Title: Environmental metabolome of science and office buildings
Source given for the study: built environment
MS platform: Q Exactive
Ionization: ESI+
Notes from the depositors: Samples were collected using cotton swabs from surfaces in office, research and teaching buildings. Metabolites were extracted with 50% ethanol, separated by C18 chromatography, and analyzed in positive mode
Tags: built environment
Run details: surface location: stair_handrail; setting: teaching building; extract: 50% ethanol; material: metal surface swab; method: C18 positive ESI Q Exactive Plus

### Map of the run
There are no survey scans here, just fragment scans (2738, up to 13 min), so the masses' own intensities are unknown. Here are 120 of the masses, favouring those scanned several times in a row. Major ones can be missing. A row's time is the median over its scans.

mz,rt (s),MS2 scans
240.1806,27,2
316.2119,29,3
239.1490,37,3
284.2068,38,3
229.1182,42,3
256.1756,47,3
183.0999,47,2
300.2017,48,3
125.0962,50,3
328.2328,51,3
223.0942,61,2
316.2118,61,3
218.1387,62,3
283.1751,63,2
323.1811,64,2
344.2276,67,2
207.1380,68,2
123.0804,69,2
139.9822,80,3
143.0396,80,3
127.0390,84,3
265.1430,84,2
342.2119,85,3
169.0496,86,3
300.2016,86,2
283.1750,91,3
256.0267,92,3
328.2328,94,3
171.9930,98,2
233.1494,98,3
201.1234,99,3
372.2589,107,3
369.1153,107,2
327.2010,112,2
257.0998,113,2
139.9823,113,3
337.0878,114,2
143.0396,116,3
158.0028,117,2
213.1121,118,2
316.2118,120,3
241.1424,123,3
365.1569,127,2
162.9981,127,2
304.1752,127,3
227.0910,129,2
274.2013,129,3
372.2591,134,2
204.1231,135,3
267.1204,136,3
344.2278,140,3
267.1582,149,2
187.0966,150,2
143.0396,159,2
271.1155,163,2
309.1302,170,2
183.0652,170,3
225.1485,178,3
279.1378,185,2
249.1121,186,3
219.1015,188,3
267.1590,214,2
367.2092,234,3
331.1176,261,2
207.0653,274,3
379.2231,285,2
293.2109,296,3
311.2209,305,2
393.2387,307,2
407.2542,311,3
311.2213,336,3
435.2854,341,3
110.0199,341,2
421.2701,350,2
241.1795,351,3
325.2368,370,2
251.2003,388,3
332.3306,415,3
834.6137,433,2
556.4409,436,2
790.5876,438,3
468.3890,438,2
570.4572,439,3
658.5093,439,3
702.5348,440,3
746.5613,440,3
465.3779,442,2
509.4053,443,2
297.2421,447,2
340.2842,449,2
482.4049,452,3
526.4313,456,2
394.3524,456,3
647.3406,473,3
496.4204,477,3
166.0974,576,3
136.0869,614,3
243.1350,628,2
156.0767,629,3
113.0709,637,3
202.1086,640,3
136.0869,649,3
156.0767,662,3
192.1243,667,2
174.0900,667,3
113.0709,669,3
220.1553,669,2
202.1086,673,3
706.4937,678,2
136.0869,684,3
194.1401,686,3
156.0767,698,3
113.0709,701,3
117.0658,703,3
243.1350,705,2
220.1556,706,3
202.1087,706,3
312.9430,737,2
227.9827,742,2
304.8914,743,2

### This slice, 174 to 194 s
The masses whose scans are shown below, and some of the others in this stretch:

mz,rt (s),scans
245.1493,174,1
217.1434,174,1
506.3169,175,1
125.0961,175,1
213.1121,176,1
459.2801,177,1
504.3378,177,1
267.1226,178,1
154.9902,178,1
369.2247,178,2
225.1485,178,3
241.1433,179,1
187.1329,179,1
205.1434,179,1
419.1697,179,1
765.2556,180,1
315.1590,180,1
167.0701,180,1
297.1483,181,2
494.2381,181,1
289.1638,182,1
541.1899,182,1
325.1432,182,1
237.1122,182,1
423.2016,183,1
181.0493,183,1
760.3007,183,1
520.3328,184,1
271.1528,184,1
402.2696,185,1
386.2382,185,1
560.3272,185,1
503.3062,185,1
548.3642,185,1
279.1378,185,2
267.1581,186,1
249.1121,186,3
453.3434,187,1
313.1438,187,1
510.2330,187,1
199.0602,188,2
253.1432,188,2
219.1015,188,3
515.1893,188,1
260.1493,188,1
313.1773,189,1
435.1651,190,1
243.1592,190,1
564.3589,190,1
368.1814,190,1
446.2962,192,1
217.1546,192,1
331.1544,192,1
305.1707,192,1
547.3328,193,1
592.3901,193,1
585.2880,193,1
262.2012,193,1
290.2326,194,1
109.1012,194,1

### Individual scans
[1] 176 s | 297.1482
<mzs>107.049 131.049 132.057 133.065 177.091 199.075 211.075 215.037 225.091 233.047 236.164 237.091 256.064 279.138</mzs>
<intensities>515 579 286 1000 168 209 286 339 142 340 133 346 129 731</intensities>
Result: Composition C19H21O3+; not identified further. Confidence 1.00.
Peak formulas, by exact mass:
  107.049 = C7H7O+
  131.049 = C9H7O+
  132.057 = C9H8O+•
  133.065 = C9H9O+
  177.091 = C11H13O2+
  199.075 = C13H11O2+
  211.075 = C14H11O2+
  225.091 = C15H13O2+
  237.091 = C16H13O2+
  279.138 = C19H19O2+

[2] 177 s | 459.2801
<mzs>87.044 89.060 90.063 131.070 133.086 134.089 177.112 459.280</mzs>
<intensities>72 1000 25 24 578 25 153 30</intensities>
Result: Tentative: decaethylene glycol (C20H42O11, [M+H]+), C(O)COCCOCCOCCOCCOCCOCCOCCOCCOCCO, or a close isomer. Compound class: Organic oxygen compounds > Organooxygen compounds.
Peak formulas, by exact mass:
  87.044 = C4H7O2+
  89.060 = C4H9O2+
  131.070 = C6H11O3+
  133.086 = C6H13O3+
  177.112 = C8H17O4+
  459.280 = precursor

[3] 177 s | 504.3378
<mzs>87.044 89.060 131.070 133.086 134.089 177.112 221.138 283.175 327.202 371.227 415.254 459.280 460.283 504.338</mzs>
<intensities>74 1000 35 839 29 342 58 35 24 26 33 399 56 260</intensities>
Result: [M+NH4]+ of C22H46O11; best candidate, uncertain: CCOCCOCCOCCOCCOCCOCCOCCOCCOCCOCCO. Confidence 0.64. Class: Organooxygen compounds.
Peak formulas, by exact mass:
  87.044 = C4H7O2+
  89.060 = C4H9O2+
  133.086 = C6H13O3+
  177.112 = C8H17O4+
  221.138 = C10H21O5+
  459.280 = C20H43O11+
  504.338 = precursor
Chance of each structure for C22H46O11 [M+NH4]+:
  CCOCCOCCOCCOCCOCCOCCOCCOCCOCCOCCO: 64%
  OCCOCCOCCOCCOCCCCOCCOCCOCCOCCOCCO: 3%
  something else: 33%

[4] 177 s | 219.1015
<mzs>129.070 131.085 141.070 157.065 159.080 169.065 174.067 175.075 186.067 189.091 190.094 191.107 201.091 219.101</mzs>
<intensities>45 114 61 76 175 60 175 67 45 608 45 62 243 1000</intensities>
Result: Composition C13H15O3+; not identified further. Confidence 1.00.
Peak formulas, by exact mass:
  129.070 = C10H9+
  131.085 = C10H11+
  141.070 = C11H9+
  157.065 = C11H9O+
  159.080 = C11H11O+
  169.065 = C12H9O+
  174.067 = C11H10O2+•
  175.075 = C11H11O2+
  189.091 = C12H13O2+
  191.107 = C12H15O2+
  201.091 = C13H13O2+
  219.101 = precursor

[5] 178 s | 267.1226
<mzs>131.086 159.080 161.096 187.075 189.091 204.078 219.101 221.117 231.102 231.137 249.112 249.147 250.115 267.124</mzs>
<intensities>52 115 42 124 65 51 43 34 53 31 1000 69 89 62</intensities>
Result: C14H19O5+; most likely C14H18O5 as [M+H]+. No structure assigned. Confidence 0.94.
Peak formulas, by exact mass:
  131.086 = C10H11+
  159.080 = C11H11O+
  161.096 = C11H13O+
  187.075 = C12H11O2+
  189.091 = C12H13O2+
  219.101 = C13H15O3+
  231.102 = C14H15O3+
  249.112 = C14H17O4+
  267.124 = precursor

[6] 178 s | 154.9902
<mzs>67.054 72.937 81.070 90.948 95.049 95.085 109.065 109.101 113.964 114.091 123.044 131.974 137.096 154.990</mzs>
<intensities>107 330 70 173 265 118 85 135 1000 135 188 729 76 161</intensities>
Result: Likely iron adduct ion: FeC4H7N2O+. Confidence 0.89.

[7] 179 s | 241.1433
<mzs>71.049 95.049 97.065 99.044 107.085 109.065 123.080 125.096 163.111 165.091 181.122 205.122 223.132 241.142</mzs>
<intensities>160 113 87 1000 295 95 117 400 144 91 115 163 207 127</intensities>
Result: C13H21O4+; most likely C13H20O4 as [M+H]+. No structure assigned. Confidence 0.83.
Peak formulas, by exact mass:
  71.049 = C4H7O+
  95.049 = C6H7O+
  97.065 = C6H9O+
  99.044 = C5H7O2+
  107.085 = C8H11+
  109.065 = C7H9O+
  123.080 = C8H11O+
  125.096 = C8H13O+
  163.111 = C11H15O+
  165.091 = C10H13O2+
  181.122 = C11H17O2+
  205.122 = C13H17O2+
  223.132 = C13H19O3+
  241.142 = precursor

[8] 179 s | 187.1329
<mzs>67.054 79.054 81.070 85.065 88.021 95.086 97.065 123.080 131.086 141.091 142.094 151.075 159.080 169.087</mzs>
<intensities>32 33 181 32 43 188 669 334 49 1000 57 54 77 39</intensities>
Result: Composition C10H19O3+; not identified further. Confidence 1.00.
Peak formulas, by exact mass:
  81.070 = C6H9+
  95.086 = C7H11+
  97.065 = C6H9O+
  123.080 = C8H11O+
  141.091 = C8H13O2+

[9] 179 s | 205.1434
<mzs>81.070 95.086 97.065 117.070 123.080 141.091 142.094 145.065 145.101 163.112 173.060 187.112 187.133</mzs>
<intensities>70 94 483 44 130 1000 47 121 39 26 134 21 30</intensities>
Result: C10H21O4+; most likely C10H20O4 as [M+H]+. No structure assigned. Confidence 0.97.
Peak formulas, by exact mass:
  81.070 = C6H9+
  95.086 = C7H11+
  97.065 = C6H9O+
  117.070 = C9H9+
  123.080 = C8H11O+
  141.091 = C8H13O2+

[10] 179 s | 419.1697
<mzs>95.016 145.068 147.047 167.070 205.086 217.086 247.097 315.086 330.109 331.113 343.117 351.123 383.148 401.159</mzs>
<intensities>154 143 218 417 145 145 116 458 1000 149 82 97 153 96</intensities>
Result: [M+H]+ of C22H26O8; probably syringaresinol, COc1cc(C2OCC3C(c4cc(OC)c(O)c(OC)c4)OCC23)cc(OC)c1O or a near isomer. Confidence 0.78.
Peak formulas, by exact mass:
  167.070 = C9H11O3+
  205.086 = C12H13O3+
  217.086 = C13H13O3+
  247.097 = C14H15O4+
  315.086 = C17H15O6+
  330.109 = C18H18O6+•
  343.117 = C19H19O6+
  351.123 = C21H19O5+
  383.148 = C22H23O6+
  401.159 = C22H25O7+
Chance of each structure for C22H26O8 [M+H]+:
  syringaresinol, COc1cc(C2OCC3C(c4cc(OC)c(O)c(OC)c4)OCC23)cc(OC)c1O: 42%
  something else: 58%

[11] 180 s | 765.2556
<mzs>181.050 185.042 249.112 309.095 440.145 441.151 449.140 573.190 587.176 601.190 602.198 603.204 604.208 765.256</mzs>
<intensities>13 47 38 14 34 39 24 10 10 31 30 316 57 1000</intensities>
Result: C34H46O18, seen as [M+Na]+. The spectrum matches Eleutheroside E, c1(C2OCC3C(c4cc(OC)c(OC5OC(CO)C(O)C(O)C5O)c(OC)c4)OCC23)cc(OC)c(OC2OC(CO)C(O)C(O)C2O)c(OC)c1 (MSI level 2). Regioisomers cannot be ruled out by MS2. Belongs to Lignans, neolignans and related compounds / Lignan glycosides.
Peak formulas, by exact mass:
  185.042 = C6H10NaO5+
  440.145 = C22H25NaO8+•
  441.151 = C22H26NaO8+
  449.140 = C20H26NaO10+
  601.190 = C28H34NaO13+
  603.204 = C28H36NaO13+
  765.256 = precursor

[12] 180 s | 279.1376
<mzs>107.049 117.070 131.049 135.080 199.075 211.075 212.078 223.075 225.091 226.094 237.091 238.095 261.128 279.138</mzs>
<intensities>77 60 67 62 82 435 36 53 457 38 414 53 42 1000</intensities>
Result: Composition C19H19O2+; not identified further. Confidence 0.96.
Peak formulas, by exact mass:
  107.049 = C7H7O+
  117.070 = C9H9+
  131.049 = C9H7O+
  135.080 = C9H11O+
  199.075 = C13H11O2+
  211.075 = C14H11O2+
  223.075 = C15H11O2+
  225.091 = C15H13O2+
  237.091 = C16H13O2+
  261.128 = C19H17O+
  279.138 = precursor

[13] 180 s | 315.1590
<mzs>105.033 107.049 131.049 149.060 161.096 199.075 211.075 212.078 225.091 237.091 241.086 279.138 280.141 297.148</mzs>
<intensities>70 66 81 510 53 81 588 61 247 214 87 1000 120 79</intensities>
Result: Composition C19H23O4+; not identified further. Confidence 1.00.
Peak formulas, by exact mass:
  105.033 = C7H5O+
  107.049 = C7H7O+
  131.049 = C9H7O+
  149.060 = C9H9O2+
  161.096 = C11H13O+
  199.075 = C13H11O2+
  211.075 = C14H11O2+
  225.091 = C15H13O2+
  237.091 = C16H13O2+
  241.086 = C15H13O3+
  279.138 = C19H19O2+
  297.148 = C19H21O3+

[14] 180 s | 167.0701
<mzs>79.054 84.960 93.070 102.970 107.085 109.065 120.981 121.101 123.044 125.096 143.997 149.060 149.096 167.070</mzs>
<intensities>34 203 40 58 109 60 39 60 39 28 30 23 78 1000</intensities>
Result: C9H11O3+; most likely C9H10O3 as [M+H]+. No structure assigned.

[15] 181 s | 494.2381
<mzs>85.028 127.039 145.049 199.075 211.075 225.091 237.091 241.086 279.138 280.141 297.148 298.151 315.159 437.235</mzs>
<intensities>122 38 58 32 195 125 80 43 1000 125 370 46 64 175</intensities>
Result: C25H36NO9+; most likely C25H32O9 as [M+NH4]+. No structure assigned. Some main peaks are unassigned, so the spectrum may be mixed.

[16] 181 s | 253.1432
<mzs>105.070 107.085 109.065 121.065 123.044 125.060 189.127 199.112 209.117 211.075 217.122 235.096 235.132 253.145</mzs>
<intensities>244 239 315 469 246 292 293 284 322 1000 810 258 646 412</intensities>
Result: Composition C14H21O4+; not identified further. Confidence 0.99.
Peak formulas, by exact mass:
  105.070 = C8H9+
  107.085 = C8H11+
  109.065 = C7H9O+
  121.065 = C8H9O+
  123.044 = C7H7O2+
  125.060 = C7H9O2+
  189.127 = C13H17O+
  199.112 = C14H15O+
  209.117 = C12H17O3+
  217.122 = C14H17O2+
  235.132 = C14H19O3+
  253.145 = precursor

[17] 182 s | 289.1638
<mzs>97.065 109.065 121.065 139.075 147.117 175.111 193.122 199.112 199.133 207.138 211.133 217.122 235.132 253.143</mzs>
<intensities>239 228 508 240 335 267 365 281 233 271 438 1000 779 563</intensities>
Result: C14H25O6+; most likely C14H24O6 as [M+H]+. No structure assigned. Confidence 0.97.
Peak formulas, by exact mass:
  97.065 = C6H9O+
  109.065 = C7H9O+
  121.065 = C8H9O+
  139.075 = C8H11O2+
  147.117 = C11H15+
  175.111 = C12H15O+
  193.122 = C12H17O2+
  199.112 = C14H15O+
  199.133 = C11H19O3+
  207.138 = C13H19O2+
  211.133 = C12H19O3+
  217.122 = C14H17O2+
  235.132 = C14H19O3+
  253.143 = C14H21O4+
Chance of each structure for C14H24O6 [M+H]+:
  3,10-dihydroxy-4,9-dimethyldodec-6-enedioic acid, CC(CC=CCC(C)C(O)CC(=O)O)C(O)CC(=O)O: 30%
  something else: 70%

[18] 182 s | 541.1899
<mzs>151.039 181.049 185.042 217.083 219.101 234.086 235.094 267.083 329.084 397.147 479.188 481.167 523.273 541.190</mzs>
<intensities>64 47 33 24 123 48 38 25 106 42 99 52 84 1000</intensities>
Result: C23H34NaO13+; most likely C23H34O13 as [M+Na]+. No structure assigned. Confidence 0.99.
Peak formulas, by exact mass:
  151.039 = C8H7O3+
  181.049 = C9H9O4+
  185.042 = C6H10NaO5+
  217.083 = C11H14NaO3+
  219.101 = C13H15O3+
  234.086 = C11H15NaO4+•
  235.094 = C11H16NaO4+
  267.083 = C11H16NaO6+
  329.084 = C12H18NaO9+
  397.147 = C17H26NaO9+
  479.188 = C22H32NaO10+
  481.167 = C21H30NaO11+
  541.190 = precursor

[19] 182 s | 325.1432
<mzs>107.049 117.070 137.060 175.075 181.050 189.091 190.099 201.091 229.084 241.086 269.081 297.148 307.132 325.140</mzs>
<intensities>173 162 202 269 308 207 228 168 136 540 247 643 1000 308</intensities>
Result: Composition C20H21O4+; not identified further. Confidence 0.93.
Peak formulas, by exact mass:
  107.049 = C7H7O+
  117.070 = C9H9+
  137.060 = C8H9O2+
  175.075 = C11H11O2+
  181.050 = C9H9O4+
  189.091 = C12H13O2+
  190.099 = C12H14O2+•
  201.091 = C13H13O2+
  241.086 = C15H13O3+
  269.081 = C16H13O4+
  297.148 = C19H21O3+
  307.132 = C20H19O3+
  325.140 = precursor

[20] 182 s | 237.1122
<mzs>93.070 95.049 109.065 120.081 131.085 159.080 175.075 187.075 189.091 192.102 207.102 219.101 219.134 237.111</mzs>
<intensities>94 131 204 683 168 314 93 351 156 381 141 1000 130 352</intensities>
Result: Losses from the precursor: H2O to 219.101, CH2O to 207.102. Small ions: 131.085 C10H11+, 120.081 C8H10N+, 109.065 C7H9O+, 95.049 C6H7O+, 93.070 C7H9+. Possible markers: 120.081 (phenylalanine immonium).

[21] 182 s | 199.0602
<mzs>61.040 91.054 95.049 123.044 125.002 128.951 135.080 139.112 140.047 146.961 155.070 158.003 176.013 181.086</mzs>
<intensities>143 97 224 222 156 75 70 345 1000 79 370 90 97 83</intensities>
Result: C9H11O5+; most likely C9H10O5 as [M+H]+. No structure assigned. Confidence 0.98. Class: Benzene and substituted derivatives.
Peak formulas, by exact mass:
  91.054 = C7H7+
  95.049 = C6H7O+
  123.044 = C7H7O2+
  140.047 = C7H8O3+•
  155.070 = C8H11O3+

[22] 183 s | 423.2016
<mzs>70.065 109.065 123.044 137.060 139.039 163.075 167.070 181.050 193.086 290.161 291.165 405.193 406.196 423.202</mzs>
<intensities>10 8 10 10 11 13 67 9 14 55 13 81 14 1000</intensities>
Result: Small ions: 139.039 C7H7O3+, 123.044 C7H7O2+, 109.065 C7H9O+, 70.065 C4H8N+.

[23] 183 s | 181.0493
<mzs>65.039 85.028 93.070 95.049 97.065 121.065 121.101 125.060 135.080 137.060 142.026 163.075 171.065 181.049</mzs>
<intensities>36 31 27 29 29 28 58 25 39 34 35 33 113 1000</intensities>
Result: [M+H-H2O]+ of C9H10O5; best candidate, uncertain: Syringic acid, COc1cc(C(=O)O)cc(OC)c1O. Confidence 0.55.
Peak formulas, by exact mass:
  65.039 = C5H5+
  85.028 = C4H5O2+
  93.070 = C7H9+
  95.049 = C6H7O+
  97.065 = C6H9O+
  125.060 = C7H9O2+
  137.060 = C8H9O2+
  142.026 = C6H6O4+•
  181.049 = precursor
Chance of each structure for C9H10O5 [M+H-H2O]+:
  Syringic acid, COc1cc(C(=O)O)cc(OC)c1O: 55%
  3-Hydroxy-4,5-dimethoxybenzoic acid, COc1cc(C(=O)O)cc(O)c1OC: 5%
  something else: 40%

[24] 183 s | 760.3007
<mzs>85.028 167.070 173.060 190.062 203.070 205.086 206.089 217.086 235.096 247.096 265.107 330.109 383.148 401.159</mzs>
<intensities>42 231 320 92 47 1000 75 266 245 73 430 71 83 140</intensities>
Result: Elutes with scan 11, and together they fit one molecule, C34H46O18, as [M+Na]+ there and [M+NH4]+ here. [M+NH4]+, C34H46O18, OC1C(Oc2c(OC)cc(C3OCC4C(c5cc(OC)c(OC6OC(CO)C(O)C(O)C6O)c(OC)c5)OCC34)cc2OC)OC(CO)C(O)C1O, Eleutheroside E [level 2] A positional isomer or stereoisomer could give the same spectrum.
Peak formulas, by exact mass:
  85.028 = C4H5O2+
  167.070 = C9H11O3+
  173.060 = C11H9O2+
  203.070 = C12H11O3+
  205.086 = C12H13O3+
  217.086 = C13H13O3+
  235.096 = C13H15O4+
  247.096 = C14H15O4+
  265.107 = C14H17O5+
  383.148 = C22H23O6+
  401.159 = C22H25O7+

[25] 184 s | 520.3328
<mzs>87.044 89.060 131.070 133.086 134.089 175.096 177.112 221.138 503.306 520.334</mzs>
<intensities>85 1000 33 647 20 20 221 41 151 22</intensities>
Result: undecaethylene glycol, C22H46O12, [M+NH4]+, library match (level 2). SMILES OCCOCCOCCOCCOCCOCCOCCOCCOCCOCCOCCO. Class: Organic oxygen compounds > Organooxygen compounds.
Peak formulas, by exact mass:
  87.044 = C4H7O2+
  89.060 = C4H9O2+ (*CCOCCO)
  131.070 = C6H11O3+
  133.086 = C6H13O3+ (*CCOCCOCCO)
  175.096 = C8H15O4+
  177.112 = C8H17O4+ (*CCOCCOCCOCCO)
  221.138 = C10H21O5+ (*CCOCCOCCOCCOCCO)
  503.306 = C22H47O12+
  520.334 = precursor

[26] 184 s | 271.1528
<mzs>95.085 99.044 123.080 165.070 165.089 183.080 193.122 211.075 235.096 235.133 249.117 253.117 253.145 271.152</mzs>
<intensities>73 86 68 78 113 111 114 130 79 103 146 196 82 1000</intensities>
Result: Small ions: 123.080 C8H11O+, 99.044 C5H7O2+, 95.085 C7H11+.

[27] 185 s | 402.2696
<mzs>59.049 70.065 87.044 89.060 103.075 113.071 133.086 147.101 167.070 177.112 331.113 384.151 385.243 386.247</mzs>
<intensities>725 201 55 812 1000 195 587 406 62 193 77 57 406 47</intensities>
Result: Composition C17H40NO9+; not identified further. Confidence 1.00. Class: Organooxygen compounds.
Peak formulas, by exact mass:
  59.049 = C3H7O+
  87.044 = C4H7O2+
  89.060 = C4H9O2+
  103.075 = C5H11O2+
  133.086 = C6H13O3+
  147.101 = C7H15O3+
  167.070 = C9H11O3+
  177.112 = C8H17O4+
  385.243 = C17H37O9+

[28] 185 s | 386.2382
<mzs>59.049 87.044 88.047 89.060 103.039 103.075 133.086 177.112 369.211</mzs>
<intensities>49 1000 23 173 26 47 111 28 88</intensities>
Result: C16H36NO9+; most likely C16H32O9 as [M+NH4]+. No structure assigned. Confidence 0.99.
Peak formulas, by exact mass:
  59.049 = C3H7O+
  87.044 = C4H7O2+
  89.060 = C4H9O2+
  103.075 = C5H11O2+
  133.086 = C6H13O3+
  369.211 = C16H33O9+
Chance of each structure for C16H32O9 [M+NH4]+:
  CC(=O)OCCOCCOCCOCCOCCOCCOCCO (in silico): 7%
  COC(=O)CCOCCOCCOCCOCCOCCOCCO: 3%
  something else: 90%

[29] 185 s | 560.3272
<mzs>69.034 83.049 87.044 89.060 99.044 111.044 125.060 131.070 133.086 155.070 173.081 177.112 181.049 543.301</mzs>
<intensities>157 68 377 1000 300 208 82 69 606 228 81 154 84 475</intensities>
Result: C24H50NO13+; most likely C24H46O13 as [M+NH4]+. No structure assigned. Confidence 0.97.
Peak formulas, by exact mass:
  69.034 = C4H5O+
  83.049 = C5H7O+
  87.044 = C4H7O2+
  89.060 = C4H9O2+
  99.044 = C5H7O2+
  111.044 = C6H7O2+
  125.060 = C7H9O2+
  131.070 = C6H11O3+
  133.086 = C6H13O3+
  155.070 = C8H11O3+
  173.081 = C8H13O4+
  177.112 = C8H17O4+
  181.049 = C9H9O4+
  543.301 = C24H47O13+

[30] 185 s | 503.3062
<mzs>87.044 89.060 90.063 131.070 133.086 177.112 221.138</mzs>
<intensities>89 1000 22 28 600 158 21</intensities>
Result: Comes out with scan 25, and the two masses fit one molecule, C22H46O12, as [M+NH4]+ there and [M+H]+ here. [M+H]+ of undecaethylene glycol (C22H46O12); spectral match. OCCOCCOCCOCCOCCOCCOCCOCCOCCOCCOCCO. Class: Organic oxygen compounds > Organooxygen compounds.
Peak formulas, by exact mass:
  87.044 = C4H7O2+
  89.060 = C4H9O2+ (*CCOCCO)
  131.070 = C6H11O3+
  133.086 = C6H13O3+ (*CCOCCOCCO)
  177.112 = C8H17O4+ (*CCOCCOCCOCCO)
  221.138 = C10H21O5+ (*CCOCCOCCOCCOCCO)

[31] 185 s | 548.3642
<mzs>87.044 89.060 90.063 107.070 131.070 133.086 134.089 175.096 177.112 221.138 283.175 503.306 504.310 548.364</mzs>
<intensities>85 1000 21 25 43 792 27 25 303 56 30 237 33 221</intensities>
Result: C24H54NO12+; most likely C24H50O12 as [M+NH4]+. No structure assigned. Confidence 0.94. Class: Organooxygen compounds.
Peak formulas, by exact mass:
  87.044 = C4H7O2+
  89.060 = C4H9O2+
  131.070 = C6H11O3+
  133.086 = C6H13O3+
  177.112 = C8H17O4+
  221.138 = C10H21O5+
  503.306 = C22H47O12+
  548.364 = precursor
Chance of each structure for C24H50O12 [M+NH4]+:
  CCOCCOCCOCCOCCOCCOCCOCCOCCOCCOCCOCCO (in silico): 13%
  something else: 87%

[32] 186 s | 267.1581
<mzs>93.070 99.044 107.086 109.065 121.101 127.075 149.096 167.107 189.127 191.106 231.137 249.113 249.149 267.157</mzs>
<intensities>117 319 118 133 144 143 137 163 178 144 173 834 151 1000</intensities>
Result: Best ion formula, uncertain: C15H23O4+. A better scan would help confirm this. Confidence 0.78.
Peak formulas, by exact mass:
  93.070 = C7H9+
  99.044 = C5H7O2+
  107.086 = C8H11+
  109.065 = C7H9O+
  121.101 = C9H13+
  127.075 = C7H11O2+
  149.096 = C10H13O+
  167.107 = C10H15O2+
  189.127 = C13H17O+
  191.106 = C12H15O2+
  231.137 = C15H19O2+
  249.149 = C15H21O3+
  267.157 = precursor

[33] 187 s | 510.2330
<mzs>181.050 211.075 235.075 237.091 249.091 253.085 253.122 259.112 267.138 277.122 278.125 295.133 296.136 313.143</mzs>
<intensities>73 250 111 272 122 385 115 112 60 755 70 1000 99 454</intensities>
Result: C25H36NO10+; most likely C25H32O10 as [M+NH4]+. No structure assigned. Confidence 1.00.
Peak formulas, by exact mass:
  181.050 = C9H9O4+
  211.075 = C14H11O2+
  235.075 = C16H11O2+
  237.091 = C16H13O2+
  249.091 = C17H13O2+
  253.085 = C16H13O3+
  253.122 = C17H17O2+
  259.112 = C19H15O+
  267.138 = C18H19O2+
  277.122 = C19H17O2+
  313.143 = C19H21O4+

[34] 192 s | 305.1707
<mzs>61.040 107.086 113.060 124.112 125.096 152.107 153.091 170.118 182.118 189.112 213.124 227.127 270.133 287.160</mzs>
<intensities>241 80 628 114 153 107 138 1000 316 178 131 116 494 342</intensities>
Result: C13H25N2O6+; most likely C13H24N2O6 as [M+H]+. No structure assigned. Confidence 0.99.
Peak formulas, by exact mass:
  107.086 = C8H11+
  113.060 = C6H9O2+
  124.112 = C8H14N+
  125.096 = C8H13O+
  152.107 = C9H14NO+
  153.091 = C9H13O2+
  170.118 = C9H16NO2+
  182.118 = C10H16NO2+
  189.112 = C9H17O4+
  213.124 = C10H17N2O3+
  227.127 = C12H19O4+
  270.133 = C13H20NO5+
  287.160 = C13H23N2O5+

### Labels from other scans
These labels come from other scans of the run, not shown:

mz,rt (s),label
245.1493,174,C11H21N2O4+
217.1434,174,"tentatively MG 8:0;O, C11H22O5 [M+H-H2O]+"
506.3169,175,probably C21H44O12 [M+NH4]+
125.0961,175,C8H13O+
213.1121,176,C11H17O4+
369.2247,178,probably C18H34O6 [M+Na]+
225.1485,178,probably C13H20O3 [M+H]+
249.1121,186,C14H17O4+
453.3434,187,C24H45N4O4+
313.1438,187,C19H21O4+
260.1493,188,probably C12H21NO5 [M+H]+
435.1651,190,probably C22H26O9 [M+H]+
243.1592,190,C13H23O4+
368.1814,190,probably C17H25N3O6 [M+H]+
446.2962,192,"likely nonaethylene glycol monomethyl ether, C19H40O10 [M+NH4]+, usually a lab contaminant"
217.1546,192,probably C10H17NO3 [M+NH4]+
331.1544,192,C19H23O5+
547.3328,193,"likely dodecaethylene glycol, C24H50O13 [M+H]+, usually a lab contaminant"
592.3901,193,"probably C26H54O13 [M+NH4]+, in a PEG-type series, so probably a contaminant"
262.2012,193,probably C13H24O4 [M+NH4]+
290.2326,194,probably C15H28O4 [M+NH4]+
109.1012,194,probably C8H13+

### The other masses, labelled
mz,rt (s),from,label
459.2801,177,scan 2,"tentatively decaethylene glycol or an isomer, C20H42O11 [M+H]+, usually a lab contaminant"
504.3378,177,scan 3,"tentatively CCOCCOCCOCCOCCOCCOCCOCCOCCOCCOCCO, C22H46O11 [M+NH4]+, usually a lab contaminant"
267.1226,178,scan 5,probably C14H18O5 [M+H]+
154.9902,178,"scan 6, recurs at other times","probably an iron adduct ion (perhaps background, or a peak's tail)"
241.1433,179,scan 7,probably C13H20O4 [M+H]+
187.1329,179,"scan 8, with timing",probably [M+H-H2O]+ of the molecule that gives 205.1434 (C10H20O4)
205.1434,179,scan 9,probably C10H20O4 [M+H]+
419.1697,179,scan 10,"likely syringaresinol or an isomer, C22H26O8 [M+H]+"
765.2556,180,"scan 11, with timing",probably [M+Na]+ of the molecule that gives 760.3007 (putatively Eleutheroside E or an isomer)
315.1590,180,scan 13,C19H23O4+
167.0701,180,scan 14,probably C9H10O3 [M+H]+
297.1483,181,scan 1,C19H21O3+
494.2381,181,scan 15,probably C25H32O9 [M+NH4]+ (the spectrum may be mixed)
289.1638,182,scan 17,probably C14H24O6 [M+H]+
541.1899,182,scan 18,probably C23H34O13 [M+Na]+
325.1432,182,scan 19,C20H21O4+
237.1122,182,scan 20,unknown
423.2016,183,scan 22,unknown
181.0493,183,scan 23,"tentatively Syringic acid, C9H10O5 [M+H-H2O]+"
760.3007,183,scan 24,"putatively Eleutheroside E or an isomer, C34H46O18 [M+NH4]+"
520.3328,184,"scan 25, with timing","probably [M+NH4]+ of the molecule that gives 503.3062 (putatively undecaethylene glycol), usually a lab contaminant"
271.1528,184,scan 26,unknown
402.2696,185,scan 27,"C17H40NO9+, in a PEG-type series, so probably a contaminant"
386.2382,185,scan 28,probably C16H32O9 [M+NH4]+
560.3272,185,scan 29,probably C24H46O13 [M+NH4]+
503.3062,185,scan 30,"putatively undecaethylene glycol, C22H46O12 [M+H]+, usually a lab contaminant"
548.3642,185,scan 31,"probably C24H50O12 [M+NH4]+, in a PEG-type series, so probably a contaminant"
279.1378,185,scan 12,C19H19O2+
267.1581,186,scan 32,tentatively C15H23O4+
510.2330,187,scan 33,probably C25H32O10 [M+NH4]+
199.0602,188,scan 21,probably C9H10O5 [M+H]+
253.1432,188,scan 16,C14H21O4+
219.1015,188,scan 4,C13H15O3+
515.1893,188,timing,probably [M+Na]+ of the molecule that gives 510.2330 (C25H32O10)
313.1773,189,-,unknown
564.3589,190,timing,"probably [M+NH4]+ of the molecule that gives 547.3328 (likely dodecaethylene glycol), usually a lab contaminant"
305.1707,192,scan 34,probably C13H24N2O6 [M+H]+
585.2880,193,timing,"probably [M+K]+ of the molecule that gives 547.3328 (likely dodecaethylene glycol), usually a lab contaminant"

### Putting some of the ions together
- At 179 s, 2 masses probably come from one molecule, C10H20O4: 205.1434 [M+H]+ and 187.1329 [M+H-H2O]+.
- At 183 s, 2 masses probably come from one molecule, putatively Eleutheroside E or an isomer (C34H46O18): 760.3007 [M+NH4]+ and 765.2556 [M+Na]+.
- At 185 s, 2 masses probably come from one molecule, putatively undecaethylene glycol (C22H46O12), usually a lab contaminant: 503.3062 [M+H]+ and 520.3328 [M+NH4]+.
- At 187 s, 2 masses probably come from one molecule, C25H32O10: 510.2330 [M+NH4]+ and 515.1893 [M+Na]+.
- At 193 s, 3 masses probably come from one molecule, likely dodecaethylene glycol (C24H50O13), usually a lab contaminant: 547.3328 [M+H]+, 564.3589 [M+NH4]+ and 585.2880 [M+K]+.